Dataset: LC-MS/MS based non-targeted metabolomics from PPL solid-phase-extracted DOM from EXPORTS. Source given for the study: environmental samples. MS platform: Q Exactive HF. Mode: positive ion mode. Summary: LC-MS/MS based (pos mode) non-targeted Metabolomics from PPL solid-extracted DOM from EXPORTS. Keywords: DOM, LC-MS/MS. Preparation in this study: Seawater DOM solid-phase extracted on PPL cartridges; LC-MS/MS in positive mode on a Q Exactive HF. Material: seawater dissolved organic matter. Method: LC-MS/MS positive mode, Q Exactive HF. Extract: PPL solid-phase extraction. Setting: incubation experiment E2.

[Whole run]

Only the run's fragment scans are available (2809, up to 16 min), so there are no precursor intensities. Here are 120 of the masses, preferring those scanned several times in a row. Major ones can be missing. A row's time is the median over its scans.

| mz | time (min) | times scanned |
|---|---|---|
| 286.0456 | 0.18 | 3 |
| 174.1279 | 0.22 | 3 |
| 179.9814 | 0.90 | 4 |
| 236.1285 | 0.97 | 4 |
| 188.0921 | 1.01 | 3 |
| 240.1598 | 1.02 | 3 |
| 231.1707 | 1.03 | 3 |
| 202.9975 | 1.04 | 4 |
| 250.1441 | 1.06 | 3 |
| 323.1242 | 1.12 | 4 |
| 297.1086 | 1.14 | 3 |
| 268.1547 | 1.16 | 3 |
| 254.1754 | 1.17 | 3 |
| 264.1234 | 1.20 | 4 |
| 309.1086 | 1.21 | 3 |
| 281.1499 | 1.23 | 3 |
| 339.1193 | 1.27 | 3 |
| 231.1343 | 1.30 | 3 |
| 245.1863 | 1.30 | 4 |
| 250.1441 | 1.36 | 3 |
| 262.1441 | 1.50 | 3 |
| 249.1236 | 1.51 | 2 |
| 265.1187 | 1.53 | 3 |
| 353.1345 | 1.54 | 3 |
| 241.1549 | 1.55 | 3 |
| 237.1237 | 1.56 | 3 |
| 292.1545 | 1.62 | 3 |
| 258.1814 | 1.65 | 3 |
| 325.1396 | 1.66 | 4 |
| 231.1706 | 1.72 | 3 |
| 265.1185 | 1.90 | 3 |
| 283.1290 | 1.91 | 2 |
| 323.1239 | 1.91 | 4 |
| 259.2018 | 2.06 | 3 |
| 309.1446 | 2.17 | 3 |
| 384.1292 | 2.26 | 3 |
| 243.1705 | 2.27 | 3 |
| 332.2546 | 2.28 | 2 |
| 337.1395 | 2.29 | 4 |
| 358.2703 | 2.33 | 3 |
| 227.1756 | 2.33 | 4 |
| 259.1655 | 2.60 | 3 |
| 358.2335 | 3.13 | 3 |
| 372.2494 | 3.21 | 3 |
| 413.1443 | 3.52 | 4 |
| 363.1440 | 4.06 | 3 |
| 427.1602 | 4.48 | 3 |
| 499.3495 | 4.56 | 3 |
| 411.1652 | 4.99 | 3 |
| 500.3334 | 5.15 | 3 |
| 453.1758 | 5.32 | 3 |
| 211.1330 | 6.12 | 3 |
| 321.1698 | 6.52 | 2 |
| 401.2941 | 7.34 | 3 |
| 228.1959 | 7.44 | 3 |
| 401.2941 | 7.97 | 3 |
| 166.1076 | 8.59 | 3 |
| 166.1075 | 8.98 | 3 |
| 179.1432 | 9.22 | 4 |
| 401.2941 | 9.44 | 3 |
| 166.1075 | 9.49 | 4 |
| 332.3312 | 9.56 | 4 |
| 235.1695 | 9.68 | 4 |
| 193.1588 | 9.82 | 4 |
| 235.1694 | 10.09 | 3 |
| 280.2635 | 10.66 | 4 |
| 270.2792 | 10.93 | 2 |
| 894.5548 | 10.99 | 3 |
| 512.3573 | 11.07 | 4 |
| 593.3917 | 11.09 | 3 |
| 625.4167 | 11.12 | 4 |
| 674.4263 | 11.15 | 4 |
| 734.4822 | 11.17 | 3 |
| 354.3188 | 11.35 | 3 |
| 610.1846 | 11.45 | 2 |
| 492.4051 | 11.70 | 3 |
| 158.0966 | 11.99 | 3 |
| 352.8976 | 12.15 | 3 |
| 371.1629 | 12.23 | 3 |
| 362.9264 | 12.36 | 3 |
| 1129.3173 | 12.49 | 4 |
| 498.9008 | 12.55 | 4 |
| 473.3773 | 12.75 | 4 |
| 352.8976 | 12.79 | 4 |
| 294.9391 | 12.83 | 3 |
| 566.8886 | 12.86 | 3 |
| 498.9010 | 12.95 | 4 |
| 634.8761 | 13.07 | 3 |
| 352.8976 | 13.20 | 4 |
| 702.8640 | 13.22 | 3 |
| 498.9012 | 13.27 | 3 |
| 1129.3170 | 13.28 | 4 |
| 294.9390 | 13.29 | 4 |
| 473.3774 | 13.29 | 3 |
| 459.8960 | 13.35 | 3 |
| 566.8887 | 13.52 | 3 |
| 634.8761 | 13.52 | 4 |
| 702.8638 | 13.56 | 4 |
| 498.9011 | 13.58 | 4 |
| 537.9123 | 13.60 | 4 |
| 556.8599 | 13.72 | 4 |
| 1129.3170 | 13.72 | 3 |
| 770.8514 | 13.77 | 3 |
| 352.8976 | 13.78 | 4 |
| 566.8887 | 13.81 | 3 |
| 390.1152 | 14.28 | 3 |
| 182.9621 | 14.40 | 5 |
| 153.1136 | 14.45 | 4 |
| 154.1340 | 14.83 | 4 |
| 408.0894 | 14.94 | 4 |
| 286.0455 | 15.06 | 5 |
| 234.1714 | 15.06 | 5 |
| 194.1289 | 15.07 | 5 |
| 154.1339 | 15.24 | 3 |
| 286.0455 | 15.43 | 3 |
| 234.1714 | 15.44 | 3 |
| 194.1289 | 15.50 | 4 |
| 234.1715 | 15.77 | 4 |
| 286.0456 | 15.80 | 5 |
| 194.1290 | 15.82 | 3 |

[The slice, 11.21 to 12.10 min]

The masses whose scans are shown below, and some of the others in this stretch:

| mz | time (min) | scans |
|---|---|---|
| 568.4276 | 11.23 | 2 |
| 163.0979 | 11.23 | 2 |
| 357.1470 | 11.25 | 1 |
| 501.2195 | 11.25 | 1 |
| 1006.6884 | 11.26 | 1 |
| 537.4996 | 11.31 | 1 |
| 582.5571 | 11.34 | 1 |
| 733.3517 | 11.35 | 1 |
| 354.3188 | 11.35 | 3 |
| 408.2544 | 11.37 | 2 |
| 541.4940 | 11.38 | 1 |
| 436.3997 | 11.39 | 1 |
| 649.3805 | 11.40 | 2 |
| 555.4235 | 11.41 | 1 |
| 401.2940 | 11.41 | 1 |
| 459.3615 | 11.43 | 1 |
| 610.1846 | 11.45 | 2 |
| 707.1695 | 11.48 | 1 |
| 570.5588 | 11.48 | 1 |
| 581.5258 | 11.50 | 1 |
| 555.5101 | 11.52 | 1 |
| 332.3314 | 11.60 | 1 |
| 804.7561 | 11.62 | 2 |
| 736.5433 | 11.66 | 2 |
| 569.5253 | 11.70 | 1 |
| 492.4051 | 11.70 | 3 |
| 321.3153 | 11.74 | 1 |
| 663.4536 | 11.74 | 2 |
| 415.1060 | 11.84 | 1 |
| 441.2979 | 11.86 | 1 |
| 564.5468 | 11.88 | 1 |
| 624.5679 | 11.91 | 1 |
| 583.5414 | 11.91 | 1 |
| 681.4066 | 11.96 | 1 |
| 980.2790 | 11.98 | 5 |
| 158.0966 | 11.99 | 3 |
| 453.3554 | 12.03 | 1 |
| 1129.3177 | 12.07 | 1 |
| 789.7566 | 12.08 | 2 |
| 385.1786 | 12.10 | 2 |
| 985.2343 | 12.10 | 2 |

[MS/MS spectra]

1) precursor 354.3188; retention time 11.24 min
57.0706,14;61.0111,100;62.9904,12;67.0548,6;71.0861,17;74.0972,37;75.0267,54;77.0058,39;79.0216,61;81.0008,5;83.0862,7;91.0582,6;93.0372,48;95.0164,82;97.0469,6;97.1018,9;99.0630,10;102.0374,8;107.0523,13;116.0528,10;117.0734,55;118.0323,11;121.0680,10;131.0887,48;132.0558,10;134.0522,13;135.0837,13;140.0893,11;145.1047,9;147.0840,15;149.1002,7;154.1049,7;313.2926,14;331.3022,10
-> Fragments with one fitting formula: 132.0558 C7H6N3+, 97.1018 C7H13+, 83.0862 C6H11+, 74.0972 C4H12N+, 71.0861 C5H11+, 67.0548 C5H7+.

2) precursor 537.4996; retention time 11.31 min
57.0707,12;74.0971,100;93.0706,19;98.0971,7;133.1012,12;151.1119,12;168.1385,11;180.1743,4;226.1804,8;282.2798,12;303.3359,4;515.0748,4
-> Formula C33H64N2O3 ([M+H]+), rings plus double bonds: 3. No structure assigned.
Peak formulas, by exact mass: m/z 57.0707 C4H9+; m/z 74.0971 C4H12N+; m/z 93.0706 C7H9+; m/z 98.0971 C6H12N+; m/z 133.1012 C10H13+; m/z 151.1119 C10H15O+; m/z 168.1385 C10H18NO+; m/z 226.1804 C13H24NO2+; m/z 282.2798 C18H36NO+

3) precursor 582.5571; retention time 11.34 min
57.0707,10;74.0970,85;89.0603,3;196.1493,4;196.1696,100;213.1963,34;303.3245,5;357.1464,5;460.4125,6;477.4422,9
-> Ranked ion formulas (unconfirmed): C35H72N3O3+ 0.29. Fragments with one fitting formula: 74.0970 C4H12N+.

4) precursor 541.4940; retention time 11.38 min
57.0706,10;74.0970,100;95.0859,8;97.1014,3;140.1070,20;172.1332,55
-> Ranked ion formulas (unconfirmed): C32H65N2O4+ 0.81. If right, neutral C32H64N2O4, [M+H]+. Under C32H65N2O4+: fragments: 172.1332 C9H18NO2+, 140.1070 C8H14NO+, 95.0859 C7H11+, 74.0970 C4H12N+, 57.0706 C4H9+.

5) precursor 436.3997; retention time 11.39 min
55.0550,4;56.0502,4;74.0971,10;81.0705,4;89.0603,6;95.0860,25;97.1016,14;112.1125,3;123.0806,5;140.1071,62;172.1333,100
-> Best ion formula, uncertain: C24H54NO5+.
Peak formulas, by exact mass: m/z 95.0860 C7H11+; m/z 97.1016 C7H13+; m/z 123.0806 C8H11O+; m/z 172.1333 C9H18NO2+

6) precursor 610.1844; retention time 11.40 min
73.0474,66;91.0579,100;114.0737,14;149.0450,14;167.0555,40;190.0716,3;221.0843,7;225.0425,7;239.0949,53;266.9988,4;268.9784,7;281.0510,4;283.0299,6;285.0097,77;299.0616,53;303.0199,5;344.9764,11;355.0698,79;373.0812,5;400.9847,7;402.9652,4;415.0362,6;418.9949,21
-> Likely siloxane background ion.

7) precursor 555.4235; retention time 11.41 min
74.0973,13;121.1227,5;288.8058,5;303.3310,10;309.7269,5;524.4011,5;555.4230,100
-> Composition C30H60NaO7+; not identified further. This ion alone may not settle the call.

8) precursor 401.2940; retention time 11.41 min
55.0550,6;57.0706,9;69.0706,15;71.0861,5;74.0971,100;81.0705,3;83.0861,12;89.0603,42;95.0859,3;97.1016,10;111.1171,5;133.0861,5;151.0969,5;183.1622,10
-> Fragments with one fitting formula: 133.0861 C6H13O3+, 111.1171 C8H15+, 97.1016 C7H13+, 89.0603 C4H9O2+, 83.0861 C6H11+, 74.0971 C4H12N+, 69.0706 C5H9+. Possible markers: 89.0603 (polyethylene glycol unit).

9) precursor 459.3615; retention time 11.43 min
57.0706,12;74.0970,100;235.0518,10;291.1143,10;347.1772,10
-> Ranked ion formulas (unconfirmed): C25H51N2O3S+ 0.11. Fragments with one fitting formula: 74.0970 C4H12N+.

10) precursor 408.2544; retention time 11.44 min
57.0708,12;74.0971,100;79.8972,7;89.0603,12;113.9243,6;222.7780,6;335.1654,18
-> Ranked ion formulas (unconfirmed): C26H34NO3+ 0.32. Fragments with one fitting formula: 89.0603 C4H9O2+, 74.0971 C4H12N+.

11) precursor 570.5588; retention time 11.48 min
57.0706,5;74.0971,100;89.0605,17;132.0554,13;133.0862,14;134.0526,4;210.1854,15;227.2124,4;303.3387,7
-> Fragments with one fitting formula: 133.0862 C6H13O3+, 89.0605 C4H9O2+, 74.0971 C4H12N+. Possible markers: 89.0605 (polyethylene glycol unit).

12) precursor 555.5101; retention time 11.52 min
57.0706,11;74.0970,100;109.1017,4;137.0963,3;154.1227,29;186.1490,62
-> Best formula C33H66N2O4 as [M+H]+; not identified further.
Peak formulas, by exact mass: m/z 57.0706 C4H9+; m/z 74.0970 C4H12N+; m/z 109.1017 C8H13+; m/z 154.1227 C9H16NO+; m/z 186.1490 C10H20NO2+

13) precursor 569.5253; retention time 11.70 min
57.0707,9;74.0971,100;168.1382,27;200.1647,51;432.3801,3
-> Ranked ion formulas (unconfirmed): C34H69N2O4+ 0.81. Under C34H69N2O4+: peaks explained: 200.1647 C11H22NO2+, 168.1382 C10H18NO+, 74.0971 C4H12N+, 57.0707 C4H9+.

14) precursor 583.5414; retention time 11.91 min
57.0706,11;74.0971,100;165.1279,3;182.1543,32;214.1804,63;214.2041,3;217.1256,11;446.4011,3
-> Ranked ion formulas (unconfirmed): C35H71N2O4+ 0.81. If right, neutral C35H70N2O4, [M+H]+. Under C35H71N2O4+: assigned product ions: 214.1804 C12H24NO2+, 182.1543 C11H20NO+, 74.0971 C4H12N+, 57.0706 C4H9+.

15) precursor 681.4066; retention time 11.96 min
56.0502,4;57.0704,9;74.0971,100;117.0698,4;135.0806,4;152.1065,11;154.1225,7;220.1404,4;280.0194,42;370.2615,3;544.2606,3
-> Fragments with one fitting formula: 74.0971 C4H12N+, 57.0704 C4H9+.

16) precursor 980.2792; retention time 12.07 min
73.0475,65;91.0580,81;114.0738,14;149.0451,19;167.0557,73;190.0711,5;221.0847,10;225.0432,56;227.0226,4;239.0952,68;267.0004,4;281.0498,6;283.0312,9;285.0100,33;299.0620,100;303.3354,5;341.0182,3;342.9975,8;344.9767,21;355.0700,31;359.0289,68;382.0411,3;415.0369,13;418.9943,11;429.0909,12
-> Likely siloxane background ion.

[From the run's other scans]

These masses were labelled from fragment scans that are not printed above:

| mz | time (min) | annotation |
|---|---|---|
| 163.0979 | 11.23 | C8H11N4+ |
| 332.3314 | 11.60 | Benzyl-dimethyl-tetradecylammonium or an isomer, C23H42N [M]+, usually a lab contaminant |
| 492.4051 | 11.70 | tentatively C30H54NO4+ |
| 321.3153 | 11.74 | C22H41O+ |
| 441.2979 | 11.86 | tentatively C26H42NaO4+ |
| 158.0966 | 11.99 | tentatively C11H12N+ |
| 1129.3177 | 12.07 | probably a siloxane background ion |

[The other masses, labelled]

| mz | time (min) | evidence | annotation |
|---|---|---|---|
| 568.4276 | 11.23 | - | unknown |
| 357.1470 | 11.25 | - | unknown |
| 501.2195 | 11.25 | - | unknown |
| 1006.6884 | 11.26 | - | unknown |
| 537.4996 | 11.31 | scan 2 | probably C33H64N2O3 [M+H]+ |
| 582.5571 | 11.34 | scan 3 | unknown |
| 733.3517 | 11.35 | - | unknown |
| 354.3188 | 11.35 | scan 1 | unknown |
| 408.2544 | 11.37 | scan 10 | unknown |
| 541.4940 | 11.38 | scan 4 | unknown |
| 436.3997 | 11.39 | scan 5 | tentatively C24H54NO5+ |
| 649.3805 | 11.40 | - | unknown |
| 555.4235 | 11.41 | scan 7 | probably C30H60NaO7+ |
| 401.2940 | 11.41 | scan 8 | unknown |
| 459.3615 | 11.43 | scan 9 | unknown |
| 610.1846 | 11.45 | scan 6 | probably a siloxane background ion |
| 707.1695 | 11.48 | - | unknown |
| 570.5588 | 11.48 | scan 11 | unknown |
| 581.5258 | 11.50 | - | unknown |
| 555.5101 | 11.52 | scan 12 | probably C33H66N2O4 [M+H]+ |
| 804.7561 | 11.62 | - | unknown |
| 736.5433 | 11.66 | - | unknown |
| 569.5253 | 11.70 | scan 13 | unknown |
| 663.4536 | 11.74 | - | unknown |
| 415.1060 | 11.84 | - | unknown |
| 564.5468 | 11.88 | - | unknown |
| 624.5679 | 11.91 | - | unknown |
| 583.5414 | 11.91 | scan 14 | unknown |
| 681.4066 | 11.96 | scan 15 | unknown |
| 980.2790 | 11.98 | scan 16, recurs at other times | probably a siloxane background ion (perhaps background, or a peak's tail) |
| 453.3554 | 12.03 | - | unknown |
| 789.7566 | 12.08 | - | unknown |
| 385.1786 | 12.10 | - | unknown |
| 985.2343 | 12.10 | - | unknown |